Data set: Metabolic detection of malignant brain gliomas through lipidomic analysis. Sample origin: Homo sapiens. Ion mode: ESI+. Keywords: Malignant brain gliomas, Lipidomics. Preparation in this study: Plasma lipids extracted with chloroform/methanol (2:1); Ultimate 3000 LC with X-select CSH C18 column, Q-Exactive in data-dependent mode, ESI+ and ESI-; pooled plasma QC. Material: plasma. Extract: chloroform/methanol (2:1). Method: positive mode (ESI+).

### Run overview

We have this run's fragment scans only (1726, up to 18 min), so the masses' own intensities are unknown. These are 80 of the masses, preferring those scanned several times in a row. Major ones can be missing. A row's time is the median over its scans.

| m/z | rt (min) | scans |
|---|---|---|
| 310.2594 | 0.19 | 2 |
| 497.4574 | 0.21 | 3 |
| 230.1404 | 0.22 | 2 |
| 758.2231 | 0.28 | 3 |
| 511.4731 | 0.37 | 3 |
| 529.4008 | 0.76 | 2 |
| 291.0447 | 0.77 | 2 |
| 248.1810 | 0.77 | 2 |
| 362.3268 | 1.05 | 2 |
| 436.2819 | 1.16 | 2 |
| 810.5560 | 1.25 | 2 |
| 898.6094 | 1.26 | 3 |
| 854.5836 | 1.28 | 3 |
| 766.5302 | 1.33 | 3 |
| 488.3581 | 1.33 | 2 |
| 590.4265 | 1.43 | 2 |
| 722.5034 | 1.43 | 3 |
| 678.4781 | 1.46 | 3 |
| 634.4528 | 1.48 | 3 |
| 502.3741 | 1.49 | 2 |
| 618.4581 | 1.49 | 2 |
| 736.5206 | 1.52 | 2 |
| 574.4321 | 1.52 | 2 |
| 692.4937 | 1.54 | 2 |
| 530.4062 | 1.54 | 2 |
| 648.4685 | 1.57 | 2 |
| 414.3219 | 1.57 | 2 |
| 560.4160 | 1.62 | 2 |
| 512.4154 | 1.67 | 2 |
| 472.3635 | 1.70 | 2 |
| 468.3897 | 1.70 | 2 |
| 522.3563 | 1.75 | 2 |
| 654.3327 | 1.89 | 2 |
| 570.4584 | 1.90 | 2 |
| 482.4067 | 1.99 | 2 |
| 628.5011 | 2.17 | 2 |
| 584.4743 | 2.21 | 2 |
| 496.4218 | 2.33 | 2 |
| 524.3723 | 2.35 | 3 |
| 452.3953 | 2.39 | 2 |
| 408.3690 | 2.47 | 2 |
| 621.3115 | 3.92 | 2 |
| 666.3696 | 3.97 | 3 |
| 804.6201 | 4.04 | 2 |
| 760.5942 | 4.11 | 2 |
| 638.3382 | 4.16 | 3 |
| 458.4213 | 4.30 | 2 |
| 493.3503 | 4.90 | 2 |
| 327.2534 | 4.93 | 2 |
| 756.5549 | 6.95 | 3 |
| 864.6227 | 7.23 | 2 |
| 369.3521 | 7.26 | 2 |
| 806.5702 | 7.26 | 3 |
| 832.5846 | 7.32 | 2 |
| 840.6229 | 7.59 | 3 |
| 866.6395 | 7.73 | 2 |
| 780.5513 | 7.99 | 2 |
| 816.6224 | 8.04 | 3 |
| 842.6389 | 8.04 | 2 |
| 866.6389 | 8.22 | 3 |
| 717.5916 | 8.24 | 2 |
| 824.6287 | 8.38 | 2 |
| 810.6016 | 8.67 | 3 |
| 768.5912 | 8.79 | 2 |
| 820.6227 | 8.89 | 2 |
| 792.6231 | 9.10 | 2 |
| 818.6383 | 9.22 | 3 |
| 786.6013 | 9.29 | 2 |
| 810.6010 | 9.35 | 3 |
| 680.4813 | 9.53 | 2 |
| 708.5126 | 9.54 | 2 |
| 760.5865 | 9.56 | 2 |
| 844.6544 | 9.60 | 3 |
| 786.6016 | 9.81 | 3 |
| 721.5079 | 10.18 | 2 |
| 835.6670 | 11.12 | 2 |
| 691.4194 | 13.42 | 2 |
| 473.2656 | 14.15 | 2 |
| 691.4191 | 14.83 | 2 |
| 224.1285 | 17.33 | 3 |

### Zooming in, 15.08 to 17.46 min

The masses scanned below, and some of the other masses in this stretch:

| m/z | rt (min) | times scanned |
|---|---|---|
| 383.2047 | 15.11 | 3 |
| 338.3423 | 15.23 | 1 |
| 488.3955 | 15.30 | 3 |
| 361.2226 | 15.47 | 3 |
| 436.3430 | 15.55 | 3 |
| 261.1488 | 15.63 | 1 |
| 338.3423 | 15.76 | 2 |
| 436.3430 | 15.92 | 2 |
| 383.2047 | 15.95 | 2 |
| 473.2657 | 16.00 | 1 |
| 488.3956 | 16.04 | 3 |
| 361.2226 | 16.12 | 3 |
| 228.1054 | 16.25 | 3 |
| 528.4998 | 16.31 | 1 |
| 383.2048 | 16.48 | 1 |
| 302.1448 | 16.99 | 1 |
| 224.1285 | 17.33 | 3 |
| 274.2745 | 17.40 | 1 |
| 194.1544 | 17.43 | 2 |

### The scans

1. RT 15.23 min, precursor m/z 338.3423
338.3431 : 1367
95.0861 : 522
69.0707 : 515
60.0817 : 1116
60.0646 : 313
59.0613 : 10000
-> Best ion formula, uncertain: C22H44NO+. The call may need more than this one scan. Some main peaks are unassigned, so the spectrum may be mixed.

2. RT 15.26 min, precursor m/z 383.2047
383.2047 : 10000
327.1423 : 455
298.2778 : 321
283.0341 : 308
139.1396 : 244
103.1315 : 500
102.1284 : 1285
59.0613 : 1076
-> Best ion formula, uncertain: C18H32NaO7+. A better scan would help confirm this.

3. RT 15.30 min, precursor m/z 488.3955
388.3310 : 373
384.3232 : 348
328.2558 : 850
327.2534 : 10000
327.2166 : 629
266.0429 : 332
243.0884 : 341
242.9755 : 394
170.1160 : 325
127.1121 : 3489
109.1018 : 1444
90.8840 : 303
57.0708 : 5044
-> Best ion formula, uncertain: C27H54NO6+.

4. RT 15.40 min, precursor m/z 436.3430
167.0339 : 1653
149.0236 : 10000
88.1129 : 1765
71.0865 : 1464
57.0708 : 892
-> Ion C26H46NO4+, likely [M+NH4]+ of C26H42O4; structure open. Likely class: Benzene and substituted derivatives.
Peak assignments:
  57.0708: C4H9+
  71.0865: C5H11+
  149.0236: C8H5O3+
  167.0339: C8H7O4+
Possible structures for C26H42O4 [M+NH4]+ (probability):
  Dinonyl phthalate, CCCCCCCCCOC(=O)c1ccccc1C(=O)OCCCCCCCCC, p=11%
  Octyl decyl phthalate, CCCCCCCCCCOC(=O)c1ccccc1C(=O)OCCCCCCCC, p=5%
  1-O-heptyl 2-O-undecyl benzene-1,2-dicarboxylate, CCCCCCCCCCCOC(=O)c1ccccc1C(=O)OCCCCCCC, p=4%
  bis(2-ethylheptyl) benzene-1,2-dicarboxylate, CCCCCC(CC)COC(=O)c1ccccc1C(=O)OCC(CC)CCCCC, p=3%
  other, p=77%

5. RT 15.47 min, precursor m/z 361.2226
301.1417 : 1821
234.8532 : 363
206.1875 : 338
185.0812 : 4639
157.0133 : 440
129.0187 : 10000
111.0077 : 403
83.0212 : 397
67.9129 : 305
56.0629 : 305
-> Likely Tributyl citrate, CCCCOC(=O)CC(O)(CC(=O)OCCCC)C(=O)OCCCC (C18H32O7, [M+H]+). Likely class: Carboxylic acids and derivatives.
Peak assignments:
  111.0077: C5H3O3+
  129.0187: C5H5O4+
  157.0133: C6H5O5+
  185.0812: C9H13O4+
Possible structures for C18H32O7 [M+H]+ (probability):
  Tributyl citrate, CCCCOC(=O)CC(O)(CC(=O)OCCCC)C(=O)OCCCC, p=87%
  tris(2-methylpropyl) 2-hydroxypropane-1,2,3-tricarboxylate, CC(C)COC(=O)CC(O)(CC(=O)OCC(C)C)C(=O)OCC(C)C, p=4%
  other, p=9%

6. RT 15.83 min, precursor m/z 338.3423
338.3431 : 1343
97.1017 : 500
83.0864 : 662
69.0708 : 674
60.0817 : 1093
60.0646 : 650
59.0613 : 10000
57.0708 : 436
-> Best ion formula, uncertain: C22H44NO+. The call may need more than this one scan. Some main peaks are unassigned, so the spectrum may be mixed.

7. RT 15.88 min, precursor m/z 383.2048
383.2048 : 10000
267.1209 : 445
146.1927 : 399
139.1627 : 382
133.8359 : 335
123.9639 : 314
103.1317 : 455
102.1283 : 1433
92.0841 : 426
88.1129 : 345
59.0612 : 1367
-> Best ion formula, uncertain: C18H32NaO7+. A better scan would help confirm this.

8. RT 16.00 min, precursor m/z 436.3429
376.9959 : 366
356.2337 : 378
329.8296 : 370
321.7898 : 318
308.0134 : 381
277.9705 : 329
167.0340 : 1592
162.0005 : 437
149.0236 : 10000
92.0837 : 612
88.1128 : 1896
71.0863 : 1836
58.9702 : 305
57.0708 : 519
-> Ion C26H46NO4+, likely [M+NH4]+ of C26H42O4; structure open. Likely class: Benzene and substituted derivatives.
Peak assignments:
  57.0708: C4H9+
  71.0863: C5H11+
  149.0236: C8H5O3+
  167.0340: C8H7O4+
Possible structures for C26H42O4 [M+NH4]+ (probability):
  Dinonyl phthalate, CCCCCCCCCOC(=O)c1ccccc1C(=O)OCCCCCCCCC, p=11%
  Octyl decyl phthalate, CCCCCCCCCCOC(=O)c1ccccc1C(=O)OCCCCCCCC, p=5%
  1-O-heptyl 2-O-undecyl benzene-1,2-dicarboxylate, CCCCCCCCCCCOC(=O)c1ccccc1C(=O)OCCCCCCC, p=4%
  bis(2-ethylheptyl) benzene-1,2-dicarboxylate, CCCCCC(CC)COC(=O)c1ccccc1C(=O)OCC(CC)CCCCC, p=3%
  other, p=77%

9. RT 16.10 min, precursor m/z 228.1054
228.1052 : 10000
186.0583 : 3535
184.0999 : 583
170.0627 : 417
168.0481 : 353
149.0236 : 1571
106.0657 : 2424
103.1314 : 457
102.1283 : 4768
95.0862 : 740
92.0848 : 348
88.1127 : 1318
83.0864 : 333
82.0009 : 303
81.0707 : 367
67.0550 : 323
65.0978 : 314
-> Mass differences fit C3H6 to 186.0583. By mass alone: 106.0657 C7H8N+, 102.1283 C6H16N+, 95.0862 C7H11+, 88.1127 C5H14N+, 83.0864 C6H11+, 81.0707 C6H9+, 67.0550 C5H7+.

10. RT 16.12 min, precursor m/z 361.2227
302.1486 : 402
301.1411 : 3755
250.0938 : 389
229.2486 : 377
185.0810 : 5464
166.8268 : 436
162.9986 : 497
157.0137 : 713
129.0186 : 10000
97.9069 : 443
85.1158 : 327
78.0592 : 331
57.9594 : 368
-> Tentatively Tributyl citrate, CCCCOC(=O)CC(O)(CC(=O)OCCCC)C(=O)OCCCC (C18H32O7, [M+H]+). This ion alone may not settle the call.
Peak assignments:
  129.0186: C5H5O4+
  157.0137: C6H5O5+
  185.0810: C9H13O4+

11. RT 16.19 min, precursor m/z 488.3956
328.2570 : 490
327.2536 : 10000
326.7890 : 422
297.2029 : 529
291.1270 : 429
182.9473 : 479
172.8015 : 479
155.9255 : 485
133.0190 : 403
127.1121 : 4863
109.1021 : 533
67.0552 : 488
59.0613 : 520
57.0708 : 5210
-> Best ion formula, uncertain: C27H54NO6+.
Peak assignments:
  57.0708: C4H9+
  67.0552: C5H7+
  109.1021: C8H13+
  127.1121: C8H15O+
  327.2536: C19H35O4+

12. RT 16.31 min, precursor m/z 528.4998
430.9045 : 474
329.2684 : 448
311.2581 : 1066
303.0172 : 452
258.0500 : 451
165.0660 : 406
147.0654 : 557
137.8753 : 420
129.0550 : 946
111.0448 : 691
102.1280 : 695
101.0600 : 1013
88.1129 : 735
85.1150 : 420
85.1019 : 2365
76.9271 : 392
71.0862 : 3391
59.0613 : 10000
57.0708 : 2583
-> Ion C32H66NO4+, likely [M+NH4]+ of C32H62O4; structure open. Some main peaks are unassigned, so the spectrum may be mixed.

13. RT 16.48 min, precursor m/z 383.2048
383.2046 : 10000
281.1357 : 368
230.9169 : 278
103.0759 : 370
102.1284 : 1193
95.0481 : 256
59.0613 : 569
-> Best ion formula, uncertain: C18H32NaO7+. A better scan would help confirm this.

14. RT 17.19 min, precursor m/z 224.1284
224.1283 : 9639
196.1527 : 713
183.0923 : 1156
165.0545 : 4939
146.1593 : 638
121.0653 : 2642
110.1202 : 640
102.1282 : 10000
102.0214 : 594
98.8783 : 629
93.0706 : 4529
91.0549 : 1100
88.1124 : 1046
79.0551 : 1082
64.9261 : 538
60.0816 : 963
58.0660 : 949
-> The ion is C12H18NO3+.
Peak assignments:
  58.0660: C3H8N+
  60.0816: C3H10N+
  79.0551: C6H7+
  88.1124: C5H14N+
  91.0549: C7H7+
  93.0706: C7H9+
  121.0653: C8H9O+
  165.0545: C9H9O3+
  224.1283: precursor

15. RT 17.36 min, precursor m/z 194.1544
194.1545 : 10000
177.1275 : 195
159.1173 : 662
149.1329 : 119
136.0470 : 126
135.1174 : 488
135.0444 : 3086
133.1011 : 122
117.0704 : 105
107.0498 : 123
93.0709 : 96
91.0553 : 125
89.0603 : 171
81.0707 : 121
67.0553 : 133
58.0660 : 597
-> Ion C12H20NO+, likely [M+H]+ of C12H19NO; structure open.

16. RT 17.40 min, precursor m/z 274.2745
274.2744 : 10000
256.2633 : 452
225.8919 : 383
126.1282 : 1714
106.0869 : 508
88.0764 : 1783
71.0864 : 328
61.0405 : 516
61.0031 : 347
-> Tentatively Lauryldiethanolamine, CCCCCCCCCCCCN(CCO)CCO or a related isomer (C16H35NO2, [M+H]+).
Peak assignments:
  71.0864: C5H11+
  88.0764: C4H10NO+
  106.0869: C4H12NO2+
  126.1282: C8H16N+
  274.2744: precursor
Possible structures (probability):
  Lauryldiethanolamine, CCCCCCCCCCCCN(CCO)CCO as [M+H]+, p=37%
  Palmitic acid, CCCCCCCCCCCCCCCC(=O)O as [M+NH4]+, p=3%
  other, p=60%

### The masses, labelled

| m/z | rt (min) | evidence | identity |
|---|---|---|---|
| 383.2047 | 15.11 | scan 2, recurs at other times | tentatively C18H32NaO7+ (perhaps background, or a peak's tail) |
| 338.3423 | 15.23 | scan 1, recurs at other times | tentatively C22H44NO+ (the spectrum may be mixed) (perhaps background, or a peak's tail) |
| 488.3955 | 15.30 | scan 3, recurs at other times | tentatively C27H54NO6+ (perhaps background, or a peak's tail) |
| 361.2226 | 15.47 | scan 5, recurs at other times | likely Tributyl citrate, C18H32O7 [M+H]+, usually a lab contaminant (perhaps background, or a peak's tail) |
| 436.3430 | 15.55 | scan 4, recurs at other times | probably C26H42O4 [M+NH4]+ (perhaps background, or a peak's tail) |
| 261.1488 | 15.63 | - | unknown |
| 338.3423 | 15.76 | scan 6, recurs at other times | tentatively C22H44NO+ (the spectrum may be mixed) (perhaps background, or a peak's tail) |
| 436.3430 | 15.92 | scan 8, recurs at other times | probably C26H42O4 [M+NH4]+ (perhaps background, or a peak's tail) |
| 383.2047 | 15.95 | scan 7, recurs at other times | tentatively C18H32NaO7+ (perhaps background, or a peak's tail) |
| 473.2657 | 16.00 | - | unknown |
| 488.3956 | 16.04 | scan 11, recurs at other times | tentatively C27H54NO6+ (perhaps background, or a peak's tail) |
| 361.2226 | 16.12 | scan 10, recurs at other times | tentatively Tributyl citrate, C18H32O7 [M+H]+, usually a lab contaminant (perhaps background, or a peak's tail) |
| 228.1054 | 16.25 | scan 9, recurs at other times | unknown (perhaps background, or a peak's tail) |
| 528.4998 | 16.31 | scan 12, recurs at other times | probably C32H62O4 [M+NH4]+ (the spectrum may be mixed) (perhaps background, or a peak's tail) |
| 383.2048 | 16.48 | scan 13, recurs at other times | tentatively C18H32NaO7+ (perhaps background, or a peak's tail) |
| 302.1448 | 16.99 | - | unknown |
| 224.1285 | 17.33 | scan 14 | C12H18NO3+ |
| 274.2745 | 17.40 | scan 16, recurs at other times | tentatively Lauryldiethanolamine or an isomer, C16H35NO2 [M+H]+, usually a lab contaminant (perhaps background, or a peak's tail) |
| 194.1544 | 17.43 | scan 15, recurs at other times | probably C12H19NO [M+H]+ (perhaps background, or a peak's tail) |